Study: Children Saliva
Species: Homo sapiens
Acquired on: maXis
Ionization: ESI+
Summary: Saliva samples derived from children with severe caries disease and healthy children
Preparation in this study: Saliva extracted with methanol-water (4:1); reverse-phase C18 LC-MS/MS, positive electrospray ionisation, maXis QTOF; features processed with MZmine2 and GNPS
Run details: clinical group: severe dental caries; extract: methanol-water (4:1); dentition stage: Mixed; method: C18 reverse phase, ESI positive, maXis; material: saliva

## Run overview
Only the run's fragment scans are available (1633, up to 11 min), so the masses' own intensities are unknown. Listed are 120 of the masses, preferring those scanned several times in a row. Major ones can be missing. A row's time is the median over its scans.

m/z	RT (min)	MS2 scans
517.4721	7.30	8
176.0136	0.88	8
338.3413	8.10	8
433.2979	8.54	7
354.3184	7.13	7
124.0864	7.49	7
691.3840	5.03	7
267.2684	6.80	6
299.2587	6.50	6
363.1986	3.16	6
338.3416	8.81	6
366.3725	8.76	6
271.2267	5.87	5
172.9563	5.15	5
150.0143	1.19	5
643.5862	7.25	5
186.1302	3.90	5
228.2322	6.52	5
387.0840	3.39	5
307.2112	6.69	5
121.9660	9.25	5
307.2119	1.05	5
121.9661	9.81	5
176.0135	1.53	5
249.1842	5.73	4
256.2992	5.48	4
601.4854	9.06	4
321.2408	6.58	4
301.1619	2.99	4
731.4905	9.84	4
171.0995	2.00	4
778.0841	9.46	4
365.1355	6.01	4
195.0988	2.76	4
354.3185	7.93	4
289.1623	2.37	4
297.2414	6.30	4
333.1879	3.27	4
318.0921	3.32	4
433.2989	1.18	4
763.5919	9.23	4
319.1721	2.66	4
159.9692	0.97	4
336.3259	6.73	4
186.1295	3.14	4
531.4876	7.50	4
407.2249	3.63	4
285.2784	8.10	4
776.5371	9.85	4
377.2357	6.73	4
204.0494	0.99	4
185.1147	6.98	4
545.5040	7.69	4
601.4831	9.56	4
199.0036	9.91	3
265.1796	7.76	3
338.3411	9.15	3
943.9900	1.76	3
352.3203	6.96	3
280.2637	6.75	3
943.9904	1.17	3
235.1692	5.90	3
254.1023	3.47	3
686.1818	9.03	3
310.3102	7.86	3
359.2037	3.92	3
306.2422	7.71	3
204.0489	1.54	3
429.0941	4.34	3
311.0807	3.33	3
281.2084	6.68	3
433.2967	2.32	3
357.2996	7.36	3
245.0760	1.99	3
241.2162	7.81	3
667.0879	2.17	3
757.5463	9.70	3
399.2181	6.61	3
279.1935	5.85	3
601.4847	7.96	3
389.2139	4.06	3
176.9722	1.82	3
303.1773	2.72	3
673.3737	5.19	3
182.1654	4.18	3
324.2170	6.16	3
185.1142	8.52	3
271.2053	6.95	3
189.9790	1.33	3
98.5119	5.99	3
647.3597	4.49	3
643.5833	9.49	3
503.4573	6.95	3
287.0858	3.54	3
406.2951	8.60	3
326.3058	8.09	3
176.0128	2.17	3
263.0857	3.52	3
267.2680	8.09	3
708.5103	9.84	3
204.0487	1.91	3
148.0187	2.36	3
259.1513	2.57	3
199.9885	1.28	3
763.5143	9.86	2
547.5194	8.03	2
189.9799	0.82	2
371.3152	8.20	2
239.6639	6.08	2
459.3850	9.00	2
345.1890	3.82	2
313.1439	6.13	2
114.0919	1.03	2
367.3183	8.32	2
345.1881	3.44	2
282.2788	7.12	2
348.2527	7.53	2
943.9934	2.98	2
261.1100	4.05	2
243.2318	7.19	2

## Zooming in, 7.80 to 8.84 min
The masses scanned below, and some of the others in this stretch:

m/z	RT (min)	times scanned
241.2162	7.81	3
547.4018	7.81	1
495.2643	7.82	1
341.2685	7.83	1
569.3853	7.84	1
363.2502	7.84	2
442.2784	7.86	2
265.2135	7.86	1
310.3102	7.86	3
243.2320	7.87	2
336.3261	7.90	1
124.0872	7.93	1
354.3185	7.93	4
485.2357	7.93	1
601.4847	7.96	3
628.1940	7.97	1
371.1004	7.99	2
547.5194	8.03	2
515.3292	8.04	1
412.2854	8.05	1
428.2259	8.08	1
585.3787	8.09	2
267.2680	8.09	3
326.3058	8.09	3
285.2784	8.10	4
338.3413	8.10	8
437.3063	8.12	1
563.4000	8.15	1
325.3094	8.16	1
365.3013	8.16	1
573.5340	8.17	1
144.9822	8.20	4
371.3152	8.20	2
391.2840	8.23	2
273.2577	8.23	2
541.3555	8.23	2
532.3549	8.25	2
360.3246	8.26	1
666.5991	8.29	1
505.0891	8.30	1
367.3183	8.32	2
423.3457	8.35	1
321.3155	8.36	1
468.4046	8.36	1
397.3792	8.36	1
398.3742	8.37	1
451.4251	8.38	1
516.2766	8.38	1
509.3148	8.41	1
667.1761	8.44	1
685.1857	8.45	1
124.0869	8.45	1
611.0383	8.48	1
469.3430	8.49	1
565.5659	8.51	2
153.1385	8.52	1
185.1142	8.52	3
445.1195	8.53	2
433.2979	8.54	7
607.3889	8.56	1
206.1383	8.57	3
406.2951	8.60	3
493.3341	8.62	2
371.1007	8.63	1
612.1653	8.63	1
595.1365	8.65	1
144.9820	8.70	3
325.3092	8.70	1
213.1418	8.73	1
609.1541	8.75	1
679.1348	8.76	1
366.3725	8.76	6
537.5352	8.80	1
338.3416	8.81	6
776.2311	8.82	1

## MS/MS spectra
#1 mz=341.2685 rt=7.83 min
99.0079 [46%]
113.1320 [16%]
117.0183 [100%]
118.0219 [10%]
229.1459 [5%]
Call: [M+H]+ of C20H36O4, probably Bis(2-ethylhexyl), CCCCC(CC)COC(=O)C=CC(=O)OCC(CC)CCCC. (p = 0.76). Class: Fatty Acyls.
Possible structures for C20H36O4 [M+H]+ (probability):
  0.76 Bis(2-ethylhexyl), CCCCC(CC)COC(=O)C=CC(=O)OCC(CC)CCCC
  0.24 other
Peak assignments:
  m/z 99.0079 C4H3O3+
  m/z 113.1320 C8H17+
  m/z 117.0183 C4H5O4+

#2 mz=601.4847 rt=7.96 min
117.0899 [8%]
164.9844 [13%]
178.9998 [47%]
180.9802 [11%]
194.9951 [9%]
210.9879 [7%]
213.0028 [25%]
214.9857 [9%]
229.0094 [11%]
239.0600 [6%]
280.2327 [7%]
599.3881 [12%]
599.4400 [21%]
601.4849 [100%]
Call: No confident formula. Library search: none.

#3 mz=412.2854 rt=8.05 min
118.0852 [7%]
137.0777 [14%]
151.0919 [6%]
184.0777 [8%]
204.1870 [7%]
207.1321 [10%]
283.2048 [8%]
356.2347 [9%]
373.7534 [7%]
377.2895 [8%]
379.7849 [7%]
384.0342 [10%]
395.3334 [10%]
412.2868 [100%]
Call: Low-mass fragments fit 118.0852 C5H12NO2+. No confident formula. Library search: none.

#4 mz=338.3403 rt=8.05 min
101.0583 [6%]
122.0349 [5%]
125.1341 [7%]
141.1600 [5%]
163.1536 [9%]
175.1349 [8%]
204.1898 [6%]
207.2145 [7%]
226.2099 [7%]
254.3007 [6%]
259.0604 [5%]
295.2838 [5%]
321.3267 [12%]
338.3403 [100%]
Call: Tentative composition C22H44NO+. A better scan would help confirm this.

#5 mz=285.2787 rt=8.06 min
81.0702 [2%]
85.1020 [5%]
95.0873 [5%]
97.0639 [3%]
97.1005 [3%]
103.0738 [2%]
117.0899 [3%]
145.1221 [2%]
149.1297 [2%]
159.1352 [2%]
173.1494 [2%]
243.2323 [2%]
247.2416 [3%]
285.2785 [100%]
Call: Composition C18H37O2+; not identified further.

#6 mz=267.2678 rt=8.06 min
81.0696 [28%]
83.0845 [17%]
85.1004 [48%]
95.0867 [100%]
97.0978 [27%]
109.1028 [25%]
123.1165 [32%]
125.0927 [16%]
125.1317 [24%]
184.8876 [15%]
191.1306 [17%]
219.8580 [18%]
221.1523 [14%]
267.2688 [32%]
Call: Composition C18H35O+; not identified further. A better scan would help confirm this.

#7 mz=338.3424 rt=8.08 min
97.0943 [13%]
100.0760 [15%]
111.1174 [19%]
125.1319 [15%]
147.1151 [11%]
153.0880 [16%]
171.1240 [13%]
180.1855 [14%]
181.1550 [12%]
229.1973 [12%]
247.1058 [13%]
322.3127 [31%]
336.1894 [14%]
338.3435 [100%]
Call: Likely formula C22H43NO ([M+H]+, ion C22H44NO+).

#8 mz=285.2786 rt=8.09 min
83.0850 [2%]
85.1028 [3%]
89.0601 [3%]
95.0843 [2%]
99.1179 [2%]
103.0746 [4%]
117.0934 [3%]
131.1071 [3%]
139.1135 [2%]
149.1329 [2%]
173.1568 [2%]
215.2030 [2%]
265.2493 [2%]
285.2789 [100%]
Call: [M+H]+ of C18H36O2; a weak lead is Methyl heptadecanoate, CCCCCCCCCCCCCCCCC(=O)OC or something close to it.

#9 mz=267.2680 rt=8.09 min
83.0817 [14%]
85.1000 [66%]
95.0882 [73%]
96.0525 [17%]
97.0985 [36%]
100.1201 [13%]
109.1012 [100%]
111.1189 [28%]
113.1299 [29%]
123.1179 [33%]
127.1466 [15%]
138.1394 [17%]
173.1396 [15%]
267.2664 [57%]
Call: Likely formula C18H34O ([M+H]+, ion C18H35O+).

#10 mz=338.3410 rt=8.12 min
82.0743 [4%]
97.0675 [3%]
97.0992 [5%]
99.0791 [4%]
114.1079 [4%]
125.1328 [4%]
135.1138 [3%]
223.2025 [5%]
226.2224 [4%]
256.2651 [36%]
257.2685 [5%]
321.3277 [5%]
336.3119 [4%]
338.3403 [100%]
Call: Tentative composition C22H44NO+. (p = 0.81).
Peak assignments:
  m/z 125.1328 C9H17+
  m/z 256.2651 C16H34NO+ (C6H10 lost)
  m/z 338.3403 C22H44NO+ precursor

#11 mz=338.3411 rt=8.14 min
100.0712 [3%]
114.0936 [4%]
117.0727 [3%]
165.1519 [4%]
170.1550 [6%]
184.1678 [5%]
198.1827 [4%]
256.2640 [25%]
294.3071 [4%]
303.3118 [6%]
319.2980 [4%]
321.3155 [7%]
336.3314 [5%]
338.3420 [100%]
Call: Composition C22H44NO+; not identified further.

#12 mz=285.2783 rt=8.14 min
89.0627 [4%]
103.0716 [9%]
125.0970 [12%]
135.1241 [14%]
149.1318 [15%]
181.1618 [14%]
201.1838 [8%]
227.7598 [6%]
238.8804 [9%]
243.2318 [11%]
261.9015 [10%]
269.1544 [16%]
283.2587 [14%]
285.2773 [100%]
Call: Composition C18H37O2+; not identified further. A better scan would help confirm this.

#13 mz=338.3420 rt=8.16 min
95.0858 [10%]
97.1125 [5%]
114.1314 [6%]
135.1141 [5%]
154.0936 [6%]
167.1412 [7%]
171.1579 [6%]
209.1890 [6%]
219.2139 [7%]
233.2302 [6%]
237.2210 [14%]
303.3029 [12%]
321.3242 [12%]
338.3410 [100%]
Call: Tentative composition C22H44NO+.

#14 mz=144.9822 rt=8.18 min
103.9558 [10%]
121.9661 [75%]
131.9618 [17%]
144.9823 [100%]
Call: Probably not a sample metabolite as such: iron adduct ion, FeC3H7NO2+. A better scan would help confirm this. (p = 0.71)

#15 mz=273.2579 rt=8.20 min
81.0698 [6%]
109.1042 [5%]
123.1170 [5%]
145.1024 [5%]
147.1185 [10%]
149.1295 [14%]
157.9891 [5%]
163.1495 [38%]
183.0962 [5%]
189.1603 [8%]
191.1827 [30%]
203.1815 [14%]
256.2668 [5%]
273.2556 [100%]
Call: Composition C20H33+; not identified further.

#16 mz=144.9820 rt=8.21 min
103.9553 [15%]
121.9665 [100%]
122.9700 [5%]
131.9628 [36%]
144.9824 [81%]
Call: Reads as inorganic or metal-containing ion. (p = 0.80)

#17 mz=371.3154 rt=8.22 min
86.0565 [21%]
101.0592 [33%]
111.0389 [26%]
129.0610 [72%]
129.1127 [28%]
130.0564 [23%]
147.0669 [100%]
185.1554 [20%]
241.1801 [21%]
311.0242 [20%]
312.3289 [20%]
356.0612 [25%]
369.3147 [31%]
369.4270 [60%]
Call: Tentative composition C22H43O4+. Much of the strong signal is not assigned to this ion.

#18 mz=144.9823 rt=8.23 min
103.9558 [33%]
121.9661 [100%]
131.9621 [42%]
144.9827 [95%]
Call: Reads as inorganic or metal-containing ion. (p = 0.80)

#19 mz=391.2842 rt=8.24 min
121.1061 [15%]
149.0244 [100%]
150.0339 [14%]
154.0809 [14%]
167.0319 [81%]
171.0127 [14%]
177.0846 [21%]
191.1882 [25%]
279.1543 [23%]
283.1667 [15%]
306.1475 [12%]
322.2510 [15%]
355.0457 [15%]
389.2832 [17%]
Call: Likely formula C24H38O4 ([M+H]+, ion C24H39O4+). Much of the strong signal is not assigned to this ion.

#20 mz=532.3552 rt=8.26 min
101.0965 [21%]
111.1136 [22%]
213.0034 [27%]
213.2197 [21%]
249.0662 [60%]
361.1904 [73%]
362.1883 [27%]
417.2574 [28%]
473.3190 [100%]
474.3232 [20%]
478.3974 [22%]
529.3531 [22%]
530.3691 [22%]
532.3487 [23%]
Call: Low-mass fragments fit 101.0965 C6H13O+. No confident formula. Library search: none.

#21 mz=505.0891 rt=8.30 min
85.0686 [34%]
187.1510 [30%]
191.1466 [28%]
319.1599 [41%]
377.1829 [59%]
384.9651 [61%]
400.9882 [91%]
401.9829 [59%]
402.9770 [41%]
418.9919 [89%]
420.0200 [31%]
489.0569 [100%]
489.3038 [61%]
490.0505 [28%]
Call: No confident formula. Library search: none.

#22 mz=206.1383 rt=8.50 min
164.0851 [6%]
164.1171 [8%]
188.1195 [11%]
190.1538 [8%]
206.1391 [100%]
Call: Tentative composition C9H20NO4+. A better scan would help confirm this.

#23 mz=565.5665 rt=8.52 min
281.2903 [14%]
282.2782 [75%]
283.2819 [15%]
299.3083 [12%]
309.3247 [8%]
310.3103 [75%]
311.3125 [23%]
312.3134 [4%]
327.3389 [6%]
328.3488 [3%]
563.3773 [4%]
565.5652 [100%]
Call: Likely N-[2-(hexadecanoylamino)ethyl]octadecanamide, CCCCCCCCCCCCCCCCCC(=O)NCCNC(=O)CCCCCCCCCCCCCCC or a close isomer (C36H72N2O2, [M+H]+). (p = 0.74). Class: Fatty Acyls. A better scan would help confirm this.
Peak assignments:
  m/z 282.2782 C18H36NO+
  m/z 309.3247 C20H41N2+
  m/z 310.3103 C20H40NO+
  m/z 327.3389 C20H43N2O+
  m/z 565.5652 C36H73N2O2+ precursor

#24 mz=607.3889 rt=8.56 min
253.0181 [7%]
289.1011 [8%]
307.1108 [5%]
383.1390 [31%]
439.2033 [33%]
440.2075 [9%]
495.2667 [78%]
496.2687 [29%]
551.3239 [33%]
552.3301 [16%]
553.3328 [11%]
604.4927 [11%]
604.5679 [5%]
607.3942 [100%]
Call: Tentative composition C38H56O4P+. A better scan would help confirm this. (p = 0.74).
Peak assignments:
  m/z 289.1011 C23H13+
  m/z 383.1390 C22H24O4P+
  m/z 439.2033 C26H32O4P+ (C12H24 lost)
  m/z 495.2667 C30H40O4P+ (C8H16 lost)
  m/z 607.3942 C38H56O4P+ precursor

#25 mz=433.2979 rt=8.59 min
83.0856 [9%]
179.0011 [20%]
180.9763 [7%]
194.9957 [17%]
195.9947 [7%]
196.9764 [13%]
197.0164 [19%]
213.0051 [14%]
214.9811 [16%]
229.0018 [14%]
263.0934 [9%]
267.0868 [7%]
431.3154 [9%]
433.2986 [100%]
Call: Low-mass fragments fit 83.0856 C6H11+. No confident formula. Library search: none.

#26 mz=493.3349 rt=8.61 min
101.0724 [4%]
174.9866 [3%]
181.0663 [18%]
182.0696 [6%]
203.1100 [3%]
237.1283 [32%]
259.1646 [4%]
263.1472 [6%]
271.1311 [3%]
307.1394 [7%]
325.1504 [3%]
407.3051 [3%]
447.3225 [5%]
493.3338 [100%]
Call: No confident formula. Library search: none.

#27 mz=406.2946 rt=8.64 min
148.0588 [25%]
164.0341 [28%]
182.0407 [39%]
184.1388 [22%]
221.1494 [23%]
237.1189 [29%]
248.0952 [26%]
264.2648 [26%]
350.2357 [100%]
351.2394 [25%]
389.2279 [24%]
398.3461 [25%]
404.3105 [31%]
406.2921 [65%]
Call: No confident formula. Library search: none.

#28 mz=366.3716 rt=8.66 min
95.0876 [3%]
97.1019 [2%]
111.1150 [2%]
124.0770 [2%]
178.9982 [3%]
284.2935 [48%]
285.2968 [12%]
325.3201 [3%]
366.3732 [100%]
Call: Likely N-cyclohexyloctadecanamide, CCCCCCCCCCCCCCCCCC(=O)NC1CCCCC1 or a close isomer (C24H47NO, [M+H]+). A better scan would help confirm this. (p = 0.73).
Peak assignments:
  m/z 97.1019 C7H13+
  m/z 284.2935 C18H38NO+ (C6H10 lost)
  m/z 366.3732 C24H48NO+ precursor

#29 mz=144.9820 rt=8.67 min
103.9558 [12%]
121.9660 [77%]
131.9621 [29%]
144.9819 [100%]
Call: Reads as inorganic or metal-containing ion. (p = 0.80)

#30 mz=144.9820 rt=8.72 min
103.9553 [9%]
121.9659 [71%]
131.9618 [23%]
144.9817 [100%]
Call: Reads as inorganic or metal-containing ion. (p = 0.80)

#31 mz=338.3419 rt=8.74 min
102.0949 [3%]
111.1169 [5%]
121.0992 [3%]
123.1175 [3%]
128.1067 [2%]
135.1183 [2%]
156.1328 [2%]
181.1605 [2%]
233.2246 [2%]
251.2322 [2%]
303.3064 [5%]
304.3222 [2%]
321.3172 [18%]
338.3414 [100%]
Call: Likely formula C22H43NO ([M+H]+, ion C22H44NO+). (p = 0.94).
Peak assignments:
  m/z 111.1169 C8H15+
  m/z 123.1175 C9H15+
  m/z 128.1067 C7H14NO+
  m/z 303.3064 C22H39+ (H2O + NH3 lost)
  m/z 321.3172 C22H41O+ (NH3 lost)
  m/z 338.3414 C22H44NO+ precursor

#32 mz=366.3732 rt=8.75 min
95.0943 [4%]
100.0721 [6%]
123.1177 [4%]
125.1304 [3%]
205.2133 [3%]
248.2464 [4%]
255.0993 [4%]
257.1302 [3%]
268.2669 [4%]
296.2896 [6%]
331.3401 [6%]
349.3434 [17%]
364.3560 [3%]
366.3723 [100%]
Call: Tentative composition C24H48NO+.

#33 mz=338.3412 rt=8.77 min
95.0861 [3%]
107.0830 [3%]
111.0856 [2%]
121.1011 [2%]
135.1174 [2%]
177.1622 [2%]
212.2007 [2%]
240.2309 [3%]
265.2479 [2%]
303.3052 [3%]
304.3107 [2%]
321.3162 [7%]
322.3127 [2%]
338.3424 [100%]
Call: Tentatively the lipid FA 22:1 amide (C22H43NO, [M+H]+). (p = 0.59).
Peak assignments:
  m/z 95.0861 C7H11+
  m/z 121.1011 C9H13+
  m/z 135.1174 C10H15+
  m/z 212.2007 C13H26NO+ (C9H18 lost)
  m/z 240.2309 C15H30NO+ (C7H14 lost)
  m/z 303.3052 C22H39+ (H2O + NH3 lost)
  m/z 321.3162 C22H41O+ (NH3 lost)
  m/z 338.3424 C22H44NO+ precursor

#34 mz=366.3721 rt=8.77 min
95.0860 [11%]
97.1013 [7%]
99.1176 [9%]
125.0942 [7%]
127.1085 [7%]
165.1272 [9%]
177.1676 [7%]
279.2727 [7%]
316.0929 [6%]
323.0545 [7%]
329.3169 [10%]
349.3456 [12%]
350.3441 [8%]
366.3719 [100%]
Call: Tentative composition C24H48NO+. A better scan would help confirm this.

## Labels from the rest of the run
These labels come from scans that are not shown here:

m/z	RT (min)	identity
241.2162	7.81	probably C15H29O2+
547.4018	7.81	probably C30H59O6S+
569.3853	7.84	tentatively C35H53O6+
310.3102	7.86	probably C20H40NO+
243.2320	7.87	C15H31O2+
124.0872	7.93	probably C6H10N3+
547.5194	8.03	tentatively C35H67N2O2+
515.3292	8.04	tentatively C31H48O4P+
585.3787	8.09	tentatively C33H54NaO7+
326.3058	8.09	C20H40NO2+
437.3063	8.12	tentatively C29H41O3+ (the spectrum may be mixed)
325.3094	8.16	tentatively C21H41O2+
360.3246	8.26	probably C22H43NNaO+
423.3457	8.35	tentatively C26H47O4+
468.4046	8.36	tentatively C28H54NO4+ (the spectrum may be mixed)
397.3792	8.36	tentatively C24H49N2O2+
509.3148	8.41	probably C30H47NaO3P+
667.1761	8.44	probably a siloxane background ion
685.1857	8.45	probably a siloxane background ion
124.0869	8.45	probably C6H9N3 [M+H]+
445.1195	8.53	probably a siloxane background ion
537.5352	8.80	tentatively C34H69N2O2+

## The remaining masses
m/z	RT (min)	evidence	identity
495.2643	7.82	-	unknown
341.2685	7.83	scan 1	likely Bis(2-ethylhexyl), C20H36O4 [M+H]+, usually a lab contaminant
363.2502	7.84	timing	probably [M+Na]+ of the molecule that gives 341.2685 (likely Bis(2-ethylhexyl)), usually a lab contaminant
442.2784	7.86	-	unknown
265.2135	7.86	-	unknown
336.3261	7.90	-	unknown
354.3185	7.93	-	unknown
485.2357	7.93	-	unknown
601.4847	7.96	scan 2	unknown
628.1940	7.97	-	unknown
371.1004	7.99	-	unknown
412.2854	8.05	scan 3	unknown
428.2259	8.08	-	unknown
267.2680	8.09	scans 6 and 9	probably C18H34O [M+H]+
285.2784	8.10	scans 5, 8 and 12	tentatively Methyl heptadecanoate or an isomer, C18H36O2 [M+H]+, often an added standard
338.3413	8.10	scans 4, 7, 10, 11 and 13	probably C22H43NO [M+H]+
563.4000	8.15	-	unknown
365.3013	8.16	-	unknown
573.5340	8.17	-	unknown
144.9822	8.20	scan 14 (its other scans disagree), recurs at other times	probably an iron adduct ion (perhaps background, or a peak's tail)
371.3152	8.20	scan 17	tentatively C22H43O4+ (the spectrum may be mixed)
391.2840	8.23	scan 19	probably C24H38O4 [M+H]+ (the spectrum may be mixed)
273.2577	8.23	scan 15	probably C20H33+
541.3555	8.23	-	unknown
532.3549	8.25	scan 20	unknown
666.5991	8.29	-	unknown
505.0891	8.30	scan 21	unknown
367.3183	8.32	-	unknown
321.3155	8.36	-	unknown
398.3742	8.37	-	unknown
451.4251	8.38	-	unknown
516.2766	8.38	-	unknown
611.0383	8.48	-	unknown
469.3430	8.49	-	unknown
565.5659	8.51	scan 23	likely N-[2-(hexadecanoylamino)ethyl]octadecanamide or an isomer, C36H72N2O2 [M+H]+, usually a lab contaminant
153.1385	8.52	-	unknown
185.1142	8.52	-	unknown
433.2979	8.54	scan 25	unknown
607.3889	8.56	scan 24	tentatively C38H56O4P+
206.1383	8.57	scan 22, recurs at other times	tentatively C9H20NO4+ (perhaps background, or a peak's tail)
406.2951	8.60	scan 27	unknown
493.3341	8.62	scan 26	unknown
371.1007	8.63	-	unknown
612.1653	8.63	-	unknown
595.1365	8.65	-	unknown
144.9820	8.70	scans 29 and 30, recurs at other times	probably an inorganic or metal-containing ion (perhaps background, or a peak's tail)
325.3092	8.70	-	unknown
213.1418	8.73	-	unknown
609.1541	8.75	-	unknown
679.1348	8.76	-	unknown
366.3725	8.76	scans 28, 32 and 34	likely N-cyclohexyloctadecanamide or an isomer, C24H47NO [M+H]+, usually a lab contaminant
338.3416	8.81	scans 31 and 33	tentatively FA 22:1 amide, C22H43NO [M+H]+, usually a lab contaminant
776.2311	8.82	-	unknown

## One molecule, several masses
- At 7.83 min, 2 masses probably come from one molecule, likely Bis(2-ethylhexyl) (C20H36O4), usually a lab contaminant: 341.2685 [M+H]+ and 363.2502 [M+Na]+.